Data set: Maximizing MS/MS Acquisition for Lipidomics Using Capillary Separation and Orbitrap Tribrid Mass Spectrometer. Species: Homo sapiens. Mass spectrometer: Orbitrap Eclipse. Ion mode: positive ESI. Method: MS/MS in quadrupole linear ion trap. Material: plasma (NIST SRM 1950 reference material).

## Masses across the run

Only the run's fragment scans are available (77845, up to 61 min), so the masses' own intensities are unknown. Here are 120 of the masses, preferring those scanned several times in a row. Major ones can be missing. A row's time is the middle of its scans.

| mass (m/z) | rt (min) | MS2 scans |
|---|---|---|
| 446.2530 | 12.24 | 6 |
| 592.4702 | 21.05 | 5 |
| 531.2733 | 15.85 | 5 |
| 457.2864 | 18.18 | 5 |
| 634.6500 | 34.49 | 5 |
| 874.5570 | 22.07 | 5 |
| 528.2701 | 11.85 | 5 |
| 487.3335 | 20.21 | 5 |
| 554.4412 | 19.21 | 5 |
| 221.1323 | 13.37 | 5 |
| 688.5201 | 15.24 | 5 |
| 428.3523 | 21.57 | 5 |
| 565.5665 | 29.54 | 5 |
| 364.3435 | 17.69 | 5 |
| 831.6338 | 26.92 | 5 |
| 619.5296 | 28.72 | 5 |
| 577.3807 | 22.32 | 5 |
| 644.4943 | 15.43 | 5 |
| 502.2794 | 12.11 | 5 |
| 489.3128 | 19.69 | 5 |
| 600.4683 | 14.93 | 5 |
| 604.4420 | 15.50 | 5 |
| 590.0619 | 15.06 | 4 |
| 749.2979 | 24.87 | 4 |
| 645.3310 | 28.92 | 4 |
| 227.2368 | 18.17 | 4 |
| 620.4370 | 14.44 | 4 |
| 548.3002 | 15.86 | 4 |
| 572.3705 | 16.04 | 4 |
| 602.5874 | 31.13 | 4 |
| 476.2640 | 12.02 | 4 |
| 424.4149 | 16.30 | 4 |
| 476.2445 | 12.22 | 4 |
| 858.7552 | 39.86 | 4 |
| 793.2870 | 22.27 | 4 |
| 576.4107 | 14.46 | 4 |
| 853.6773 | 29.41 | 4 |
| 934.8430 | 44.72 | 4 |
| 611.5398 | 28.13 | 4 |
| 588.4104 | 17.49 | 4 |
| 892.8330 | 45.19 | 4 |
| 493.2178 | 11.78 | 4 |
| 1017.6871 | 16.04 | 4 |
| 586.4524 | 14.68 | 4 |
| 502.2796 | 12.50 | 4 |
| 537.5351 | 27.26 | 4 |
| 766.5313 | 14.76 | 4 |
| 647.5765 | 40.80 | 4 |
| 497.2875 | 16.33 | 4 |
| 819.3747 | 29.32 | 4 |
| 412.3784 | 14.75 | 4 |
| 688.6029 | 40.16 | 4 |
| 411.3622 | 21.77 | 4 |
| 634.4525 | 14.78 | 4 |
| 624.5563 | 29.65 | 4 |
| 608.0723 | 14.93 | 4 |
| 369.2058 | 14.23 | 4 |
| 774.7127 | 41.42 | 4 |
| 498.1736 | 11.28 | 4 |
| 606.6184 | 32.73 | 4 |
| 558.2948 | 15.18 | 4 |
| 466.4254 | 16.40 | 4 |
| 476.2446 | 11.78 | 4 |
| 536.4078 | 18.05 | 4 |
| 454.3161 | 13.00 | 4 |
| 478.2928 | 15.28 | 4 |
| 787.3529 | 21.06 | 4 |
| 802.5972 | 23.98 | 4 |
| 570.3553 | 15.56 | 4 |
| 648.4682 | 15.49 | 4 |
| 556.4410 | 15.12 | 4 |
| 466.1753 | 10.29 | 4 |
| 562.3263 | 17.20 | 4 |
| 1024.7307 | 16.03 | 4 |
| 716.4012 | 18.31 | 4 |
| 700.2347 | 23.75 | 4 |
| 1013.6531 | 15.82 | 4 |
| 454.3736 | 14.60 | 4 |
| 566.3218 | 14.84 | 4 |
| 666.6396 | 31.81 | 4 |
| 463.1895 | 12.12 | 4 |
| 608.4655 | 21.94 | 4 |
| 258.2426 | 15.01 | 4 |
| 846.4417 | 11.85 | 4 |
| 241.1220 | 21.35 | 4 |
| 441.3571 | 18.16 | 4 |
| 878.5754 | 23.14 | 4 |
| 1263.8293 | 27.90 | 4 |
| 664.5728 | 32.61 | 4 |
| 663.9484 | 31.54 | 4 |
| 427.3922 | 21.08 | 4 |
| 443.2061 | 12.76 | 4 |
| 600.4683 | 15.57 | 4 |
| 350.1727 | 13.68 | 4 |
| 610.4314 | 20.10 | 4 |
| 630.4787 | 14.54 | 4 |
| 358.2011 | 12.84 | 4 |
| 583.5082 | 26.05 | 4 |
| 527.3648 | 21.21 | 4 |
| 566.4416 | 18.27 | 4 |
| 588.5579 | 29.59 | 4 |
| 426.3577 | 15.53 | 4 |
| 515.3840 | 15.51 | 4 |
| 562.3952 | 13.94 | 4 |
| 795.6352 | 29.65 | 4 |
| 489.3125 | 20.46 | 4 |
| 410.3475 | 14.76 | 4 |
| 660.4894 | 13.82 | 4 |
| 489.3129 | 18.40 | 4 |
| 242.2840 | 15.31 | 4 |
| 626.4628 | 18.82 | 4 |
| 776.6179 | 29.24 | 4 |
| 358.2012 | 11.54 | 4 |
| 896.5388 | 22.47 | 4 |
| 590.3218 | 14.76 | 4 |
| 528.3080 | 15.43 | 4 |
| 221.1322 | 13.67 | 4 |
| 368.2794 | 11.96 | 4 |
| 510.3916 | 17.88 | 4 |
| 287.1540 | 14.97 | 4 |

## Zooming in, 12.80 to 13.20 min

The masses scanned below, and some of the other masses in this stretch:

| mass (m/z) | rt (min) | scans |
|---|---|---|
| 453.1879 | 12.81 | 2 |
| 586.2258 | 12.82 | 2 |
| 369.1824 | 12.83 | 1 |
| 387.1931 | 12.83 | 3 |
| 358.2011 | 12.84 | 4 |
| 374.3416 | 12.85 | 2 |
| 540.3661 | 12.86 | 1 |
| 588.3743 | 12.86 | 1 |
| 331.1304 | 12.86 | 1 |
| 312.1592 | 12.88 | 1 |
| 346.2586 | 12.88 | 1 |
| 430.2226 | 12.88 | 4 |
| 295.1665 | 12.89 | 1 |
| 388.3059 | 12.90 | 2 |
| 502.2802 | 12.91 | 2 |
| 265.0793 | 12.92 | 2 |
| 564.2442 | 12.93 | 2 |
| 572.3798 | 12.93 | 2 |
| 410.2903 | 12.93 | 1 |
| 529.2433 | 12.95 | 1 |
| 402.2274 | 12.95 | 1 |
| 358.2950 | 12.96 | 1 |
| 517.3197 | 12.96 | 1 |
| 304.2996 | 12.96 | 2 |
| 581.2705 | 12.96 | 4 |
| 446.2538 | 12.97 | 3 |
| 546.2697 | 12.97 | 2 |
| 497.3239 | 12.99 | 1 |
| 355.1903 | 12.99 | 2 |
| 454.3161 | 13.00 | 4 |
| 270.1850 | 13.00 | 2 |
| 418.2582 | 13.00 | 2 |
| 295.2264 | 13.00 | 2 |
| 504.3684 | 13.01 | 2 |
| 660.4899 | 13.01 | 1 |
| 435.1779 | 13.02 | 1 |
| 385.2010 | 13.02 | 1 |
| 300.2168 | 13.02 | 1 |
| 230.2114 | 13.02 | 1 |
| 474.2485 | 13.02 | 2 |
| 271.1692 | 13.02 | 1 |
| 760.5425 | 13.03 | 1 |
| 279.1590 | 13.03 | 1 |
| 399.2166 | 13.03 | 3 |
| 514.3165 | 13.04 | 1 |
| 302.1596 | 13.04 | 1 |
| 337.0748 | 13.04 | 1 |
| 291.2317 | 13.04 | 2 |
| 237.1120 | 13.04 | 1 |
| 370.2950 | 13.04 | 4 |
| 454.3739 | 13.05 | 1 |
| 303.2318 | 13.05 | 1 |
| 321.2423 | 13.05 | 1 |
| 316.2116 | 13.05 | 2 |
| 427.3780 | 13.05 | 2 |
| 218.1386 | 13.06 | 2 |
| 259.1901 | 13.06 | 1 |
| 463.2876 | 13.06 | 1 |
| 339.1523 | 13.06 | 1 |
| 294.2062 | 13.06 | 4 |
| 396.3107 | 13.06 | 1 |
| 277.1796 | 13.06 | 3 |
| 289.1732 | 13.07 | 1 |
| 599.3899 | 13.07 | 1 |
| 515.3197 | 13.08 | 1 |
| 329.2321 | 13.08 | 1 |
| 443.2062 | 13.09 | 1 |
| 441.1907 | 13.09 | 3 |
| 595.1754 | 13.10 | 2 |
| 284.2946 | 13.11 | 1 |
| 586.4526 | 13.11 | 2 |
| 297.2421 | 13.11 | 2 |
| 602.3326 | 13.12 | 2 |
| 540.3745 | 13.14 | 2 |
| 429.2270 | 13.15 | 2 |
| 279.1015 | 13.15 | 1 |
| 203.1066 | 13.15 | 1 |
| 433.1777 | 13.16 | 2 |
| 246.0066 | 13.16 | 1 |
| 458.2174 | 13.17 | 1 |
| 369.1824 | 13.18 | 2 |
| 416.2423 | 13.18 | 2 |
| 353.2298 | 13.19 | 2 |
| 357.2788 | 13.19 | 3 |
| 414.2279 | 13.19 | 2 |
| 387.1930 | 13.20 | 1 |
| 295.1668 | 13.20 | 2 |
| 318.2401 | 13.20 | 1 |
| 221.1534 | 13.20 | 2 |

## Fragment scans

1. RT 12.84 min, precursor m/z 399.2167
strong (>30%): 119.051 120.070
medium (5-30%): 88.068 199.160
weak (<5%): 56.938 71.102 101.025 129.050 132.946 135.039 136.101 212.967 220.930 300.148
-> Tentative composition C24H31O5+. This scan alone may not settle the call. Much of the strong signal is not assigned to this ion.

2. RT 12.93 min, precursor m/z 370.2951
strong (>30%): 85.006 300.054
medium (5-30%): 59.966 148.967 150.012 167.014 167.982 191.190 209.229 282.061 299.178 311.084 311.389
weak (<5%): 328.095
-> Composition C21H40NO4+; not identified further. This scan alone may not settle the call. Much of the strong signal is not assigned to this ion.

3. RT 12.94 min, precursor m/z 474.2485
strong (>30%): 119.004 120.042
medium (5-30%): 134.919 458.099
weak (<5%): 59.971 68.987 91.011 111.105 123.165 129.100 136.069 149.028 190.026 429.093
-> Tentative composition C26H36NO7+. Much of the strong signal is not assigned to this ion.

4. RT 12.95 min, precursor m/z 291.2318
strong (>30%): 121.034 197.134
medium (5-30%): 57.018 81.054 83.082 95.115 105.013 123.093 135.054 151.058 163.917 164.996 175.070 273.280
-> Tentative composition C19H31O2+. Much of the strong signal is not assigned to this ion.

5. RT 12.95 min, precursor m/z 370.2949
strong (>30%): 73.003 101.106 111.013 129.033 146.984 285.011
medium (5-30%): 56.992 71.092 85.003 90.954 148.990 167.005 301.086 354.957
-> Tentative composition C21H40NO4+. Much of the strong signal is not assigned to this ion.

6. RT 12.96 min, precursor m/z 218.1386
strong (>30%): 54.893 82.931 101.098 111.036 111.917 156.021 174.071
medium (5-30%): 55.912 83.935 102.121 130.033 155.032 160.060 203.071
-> Tentative composition C10H20NO4+. Much of the strong signal is not assigned to this ion.

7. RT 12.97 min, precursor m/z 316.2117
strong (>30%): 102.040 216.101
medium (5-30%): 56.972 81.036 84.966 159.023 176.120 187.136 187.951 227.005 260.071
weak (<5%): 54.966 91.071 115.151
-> Composition C16H30NO5+; not identified further. This scan alone may not settle the call.

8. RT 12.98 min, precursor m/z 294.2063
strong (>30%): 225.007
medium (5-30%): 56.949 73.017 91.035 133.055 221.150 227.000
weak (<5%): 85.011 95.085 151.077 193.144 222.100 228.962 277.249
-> Tentative composition C17H28NO3+. Much of the strong signal is not assigned to this ion.

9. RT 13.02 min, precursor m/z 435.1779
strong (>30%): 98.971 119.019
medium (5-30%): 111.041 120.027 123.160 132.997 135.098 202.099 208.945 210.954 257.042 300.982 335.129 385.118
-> Tentative composition C24H28NaO6+. This ion alone may not settle the call.

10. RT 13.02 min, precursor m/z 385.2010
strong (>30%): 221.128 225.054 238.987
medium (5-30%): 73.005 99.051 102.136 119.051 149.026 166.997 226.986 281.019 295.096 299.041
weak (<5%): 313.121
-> Tentative composition C23H29O5+. Much of the strong signal is not assigned to this ion.

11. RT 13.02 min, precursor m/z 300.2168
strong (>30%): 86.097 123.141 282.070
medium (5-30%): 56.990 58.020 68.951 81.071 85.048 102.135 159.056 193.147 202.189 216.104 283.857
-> Tentative composition C16H30NO4+.

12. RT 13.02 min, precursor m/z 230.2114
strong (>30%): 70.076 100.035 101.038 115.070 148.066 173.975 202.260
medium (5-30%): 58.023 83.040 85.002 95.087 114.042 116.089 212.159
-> Tentative composition C13H28NO2+.

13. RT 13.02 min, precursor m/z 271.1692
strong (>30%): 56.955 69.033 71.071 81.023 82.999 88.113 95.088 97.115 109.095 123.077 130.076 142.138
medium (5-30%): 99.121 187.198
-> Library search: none. No formula scored well.

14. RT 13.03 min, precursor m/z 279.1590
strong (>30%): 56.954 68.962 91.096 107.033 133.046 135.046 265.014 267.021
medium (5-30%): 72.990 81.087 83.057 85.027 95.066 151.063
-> Tentative composition C16H23O4+. Much of the strong signal is not assigned to this ion.

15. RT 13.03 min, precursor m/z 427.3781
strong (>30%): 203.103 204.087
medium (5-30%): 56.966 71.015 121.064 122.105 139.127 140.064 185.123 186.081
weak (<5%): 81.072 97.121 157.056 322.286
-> Composition C26H51O4+; not identified further. This scan alone may not settle the call. Much of the strong signal is not assigned to this ion.

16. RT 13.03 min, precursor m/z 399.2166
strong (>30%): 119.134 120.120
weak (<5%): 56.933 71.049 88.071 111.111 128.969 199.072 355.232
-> Tentative composition C24H31O5+. This scan alone may not settle the call. Much of the strong signal is not assigned to this ion.

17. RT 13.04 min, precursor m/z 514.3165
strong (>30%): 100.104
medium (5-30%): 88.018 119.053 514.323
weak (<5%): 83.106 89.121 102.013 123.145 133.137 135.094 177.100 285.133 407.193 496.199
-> Tentative composition C30H44NO6+. This scan alone may not settle the call. Much of the strong signal is not assigned to this ion.

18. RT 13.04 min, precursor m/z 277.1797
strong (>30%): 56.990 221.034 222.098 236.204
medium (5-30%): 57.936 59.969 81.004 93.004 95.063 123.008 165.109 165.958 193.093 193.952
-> Tentative composition C17H25O3+. Much of the strong signal is not assigned to this ion.

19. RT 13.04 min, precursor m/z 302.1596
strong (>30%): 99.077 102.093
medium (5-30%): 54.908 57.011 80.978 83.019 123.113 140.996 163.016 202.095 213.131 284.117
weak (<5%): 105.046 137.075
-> Composition C14H24NO6+; not identified further. This scan alone may not settle the call. Much of the strong signal is not assigned to this ion.

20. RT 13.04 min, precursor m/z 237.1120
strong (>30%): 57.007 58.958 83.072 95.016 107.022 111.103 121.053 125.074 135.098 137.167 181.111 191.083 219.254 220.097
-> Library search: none. No formula scored well.

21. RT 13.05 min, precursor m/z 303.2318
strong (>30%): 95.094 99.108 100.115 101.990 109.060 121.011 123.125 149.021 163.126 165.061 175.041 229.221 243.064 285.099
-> Tentative composition C20H31O2+. Much of the strong signal is not assigned to this ion.

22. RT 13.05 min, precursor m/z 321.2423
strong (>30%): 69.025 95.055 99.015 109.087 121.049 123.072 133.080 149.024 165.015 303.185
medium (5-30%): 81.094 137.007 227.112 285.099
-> Tentative composition C20H33O3+.

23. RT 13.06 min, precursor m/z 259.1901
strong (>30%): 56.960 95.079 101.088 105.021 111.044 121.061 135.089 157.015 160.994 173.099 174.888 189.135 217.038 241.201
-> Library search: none. No formula scored well.

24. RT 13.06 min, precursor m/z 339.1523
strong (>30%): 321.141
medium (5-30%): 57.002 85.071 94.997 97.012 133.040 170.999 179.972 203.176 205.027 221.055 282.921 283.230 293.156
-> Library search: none. No formula scored well. Mass differences fit H2O to 321.141.

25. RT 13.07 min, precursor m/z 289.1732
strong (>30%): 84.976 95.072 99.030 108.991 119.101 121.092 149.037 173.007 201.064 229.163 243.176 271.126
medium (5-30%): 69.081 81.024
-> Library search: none. No formula scored well.

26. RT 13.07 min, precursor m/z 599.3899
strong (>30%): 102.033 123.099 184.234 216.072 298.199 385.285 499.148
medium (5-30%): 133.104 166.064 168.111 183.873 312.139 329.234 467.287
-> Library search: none. No formula scored well.

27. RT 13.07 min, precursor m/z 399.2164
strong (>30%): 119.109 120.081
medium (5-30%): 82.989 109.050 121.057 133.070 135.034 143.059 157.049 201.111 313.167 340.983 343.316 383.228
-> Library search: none. No formula scored well.

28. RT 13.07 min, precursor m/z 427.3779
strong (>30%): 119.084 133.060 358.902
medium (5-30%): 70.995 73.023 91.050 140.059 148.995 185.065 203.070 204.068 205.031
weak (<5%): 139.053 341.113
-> Composition C26H51O4+; not identified further. This scan alone may not settle the call.

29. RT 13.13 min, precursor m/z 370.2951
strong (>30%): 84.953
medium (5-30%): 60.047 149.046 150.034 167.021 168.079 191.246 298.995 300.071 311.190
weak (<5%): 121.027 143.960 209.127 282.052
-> Tentative composition C21H40NO4+. Much of the strong signal is not assigned to this ion.

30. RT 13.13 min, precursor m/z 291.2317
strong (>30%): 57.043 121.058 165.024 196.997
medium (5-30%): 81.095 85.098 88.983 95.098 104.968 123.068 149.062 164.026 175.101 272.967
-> Tentative composition C19H31O2+. Much of the strong signal is not assigned to this ion.

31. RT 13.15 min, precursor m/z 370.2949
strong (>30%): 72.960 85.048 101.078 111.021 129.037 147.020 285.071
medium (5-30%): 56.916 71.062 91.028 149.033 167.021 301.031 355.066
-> Tentative composition C21H40NO4+. This scan alone may not settle the call. Much of the strong signal is not assigned to this ion.

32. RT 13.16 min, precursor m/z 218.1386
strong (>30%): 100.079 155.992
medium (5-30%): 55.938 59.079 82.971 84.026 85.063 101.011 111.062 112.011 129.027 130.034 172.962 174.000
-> Tentative composition C10H20NO4+. Much of the strong signal is not assigned to this ion.

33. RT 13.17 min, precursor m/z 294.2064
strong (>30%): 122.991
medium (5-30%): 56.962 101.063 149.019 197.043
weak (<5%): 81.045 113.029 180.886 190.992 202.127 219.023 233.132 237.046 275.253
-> Tentative composition C17H28NO3+. Much of the strong signal is not assigned to this ion.

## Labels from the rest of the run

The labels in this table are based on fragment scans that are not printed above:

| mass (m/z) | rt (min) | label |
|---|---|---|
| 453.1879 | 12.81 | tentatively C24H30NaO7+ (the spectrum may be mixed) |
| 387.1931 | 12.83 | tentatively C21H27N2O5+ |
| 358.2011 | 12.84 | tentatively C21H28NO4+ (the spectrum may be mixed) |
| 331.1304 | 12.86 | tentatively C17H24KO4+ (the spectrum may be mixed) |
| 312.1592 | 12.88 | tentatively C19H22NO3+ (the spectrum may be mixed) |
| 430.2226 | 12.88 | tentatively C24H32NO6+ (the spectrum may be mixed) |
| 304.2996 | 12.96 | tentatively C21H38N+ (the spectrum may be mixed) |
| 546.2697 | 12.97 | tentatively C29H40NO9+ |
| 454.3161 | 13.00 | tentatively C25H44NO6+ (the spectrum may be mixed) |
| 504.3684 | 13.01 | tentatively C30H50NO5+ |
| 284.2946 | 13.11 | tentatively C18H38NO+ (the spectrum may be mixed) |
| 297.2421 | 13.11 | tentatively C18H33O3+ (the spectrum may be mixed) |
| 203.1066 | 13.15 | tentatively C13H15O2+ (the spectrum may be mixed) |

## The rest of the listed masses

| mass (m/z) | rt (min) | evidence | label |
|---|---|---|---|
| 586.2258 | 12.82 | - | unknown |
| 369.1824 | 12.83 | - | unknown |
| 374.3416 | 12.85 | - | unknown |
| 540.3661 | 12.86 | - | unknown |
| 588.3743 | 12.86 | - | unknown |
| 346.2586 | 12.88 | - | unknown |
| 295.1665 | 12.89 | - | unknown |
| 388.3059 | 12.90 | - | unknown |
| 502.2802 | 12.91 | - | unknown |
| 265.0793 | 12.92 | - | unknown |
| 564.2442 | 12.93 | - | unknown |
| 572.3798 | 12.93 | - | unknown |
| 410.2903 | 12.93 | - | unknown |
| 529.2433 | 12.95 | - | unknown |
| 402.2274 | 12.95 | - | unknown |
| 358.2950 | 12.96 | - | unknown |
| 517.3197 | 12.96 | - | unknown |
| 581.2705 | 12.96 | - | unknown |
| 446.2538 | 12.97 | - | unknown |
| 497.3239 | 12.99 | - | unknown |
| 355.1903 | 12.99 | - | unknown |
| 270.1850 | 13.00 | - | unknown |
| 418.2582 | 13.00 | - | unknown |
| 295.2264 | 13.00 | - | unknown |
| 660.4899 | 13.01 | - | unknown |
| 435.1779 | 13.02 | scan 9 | tentatively C24H28NaO6+ |
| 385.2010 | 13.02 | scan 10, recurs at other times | tentatively C23H29O5+ (the spectrum may be mixed) (perhaps background, or a peak's tail) |
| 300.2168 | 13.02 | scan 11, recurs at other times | tentatively C16H30NO4+ (perhaps background, or a peak's tail) |
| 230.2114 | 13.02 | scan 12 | tentatively C13H28NO2+ |
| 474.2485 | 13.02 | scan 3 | tentatively C26H36NO7+ (the spectrum may be mixed) |
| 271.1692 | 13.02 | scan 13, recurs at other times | unknown (perhaps background, or a peak's tail) |
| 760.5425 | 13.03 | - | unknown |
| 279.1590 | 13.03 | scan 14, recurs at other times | tentatively C16H23O4+ (the spectrum may be mixed) (perhaps background, or a peak's tail) |
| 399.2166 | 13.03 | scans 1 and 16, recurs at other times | tentatively C24H31O5+ (the spectrum may be mixed) (perhaps background, or a peak's tail) |
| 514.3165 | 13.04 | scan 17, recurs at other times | tentatively C30H44NO6+ (the spectrum may be mixed) (perhaps background, or a peak's tail) |
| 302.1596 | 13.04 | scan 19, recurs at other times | probably C14H24NO6+ (the spectrum may be mixed) (perhaps background, or a peak's tail) |
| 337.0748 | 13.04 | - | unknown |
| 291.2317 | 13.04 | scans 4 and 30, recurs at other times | tentatively C19H31O2+ (the spectrum may be mixed) (perhaps background, or a peak's tail) |
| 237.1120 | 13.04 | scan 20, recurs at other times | unknown (perhaps background, or a peak's tail) |
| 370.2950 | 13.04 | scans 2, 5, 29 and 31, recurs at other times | probably C21H40NO4+ (the spectrum may be mixed) (perhaps background, or a peak's tail) |
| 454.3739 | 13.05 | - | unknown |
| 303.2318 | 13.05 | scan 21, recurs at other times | tentatively C20H31O2+ (the spectrum may be mixed) (perhaps background, or a peak's tail) |
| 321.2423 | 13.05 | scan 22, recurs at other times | tentatively C20H33O3+ (perhaps background, or a peak's tail) |
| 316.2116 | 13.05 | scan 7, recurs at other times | probably C16H30NO5+ (perhaps background, or a peak's tail) |
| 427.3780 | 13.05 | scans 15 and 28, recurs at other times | probably C26H51O4+ (the spectrum may be mixed) (perhaps background, or a peak's tail) |
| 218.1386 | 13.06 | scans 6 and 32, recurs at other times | tentatively C10H20NO4+ (the spectrum may be mixed) (perhaps background, or a peak's tail) |
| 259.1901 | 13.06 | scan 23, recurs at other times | unknown (perhaps background, or a peak's tail) |
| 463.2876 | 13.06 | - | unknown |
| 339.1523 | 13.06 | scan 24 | unknown |
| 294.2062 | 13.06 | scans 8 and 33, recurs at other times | tentatively C17H28NO3+ (the spectrum may be mixed) (perhaps background, or a peak's tail) |
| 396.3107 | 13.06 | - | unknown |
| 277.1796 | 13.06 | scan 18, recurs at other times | tentatively C17H25O3+ (the spectrum may be mixed) (perhaps background, or a peak's tail) |
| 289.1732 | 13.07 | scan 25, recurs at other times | unknown (perhaps background, or a peak's tail) |
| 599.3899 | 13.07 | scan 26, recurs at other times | unknown (perhaps background, or a peak's tail) |
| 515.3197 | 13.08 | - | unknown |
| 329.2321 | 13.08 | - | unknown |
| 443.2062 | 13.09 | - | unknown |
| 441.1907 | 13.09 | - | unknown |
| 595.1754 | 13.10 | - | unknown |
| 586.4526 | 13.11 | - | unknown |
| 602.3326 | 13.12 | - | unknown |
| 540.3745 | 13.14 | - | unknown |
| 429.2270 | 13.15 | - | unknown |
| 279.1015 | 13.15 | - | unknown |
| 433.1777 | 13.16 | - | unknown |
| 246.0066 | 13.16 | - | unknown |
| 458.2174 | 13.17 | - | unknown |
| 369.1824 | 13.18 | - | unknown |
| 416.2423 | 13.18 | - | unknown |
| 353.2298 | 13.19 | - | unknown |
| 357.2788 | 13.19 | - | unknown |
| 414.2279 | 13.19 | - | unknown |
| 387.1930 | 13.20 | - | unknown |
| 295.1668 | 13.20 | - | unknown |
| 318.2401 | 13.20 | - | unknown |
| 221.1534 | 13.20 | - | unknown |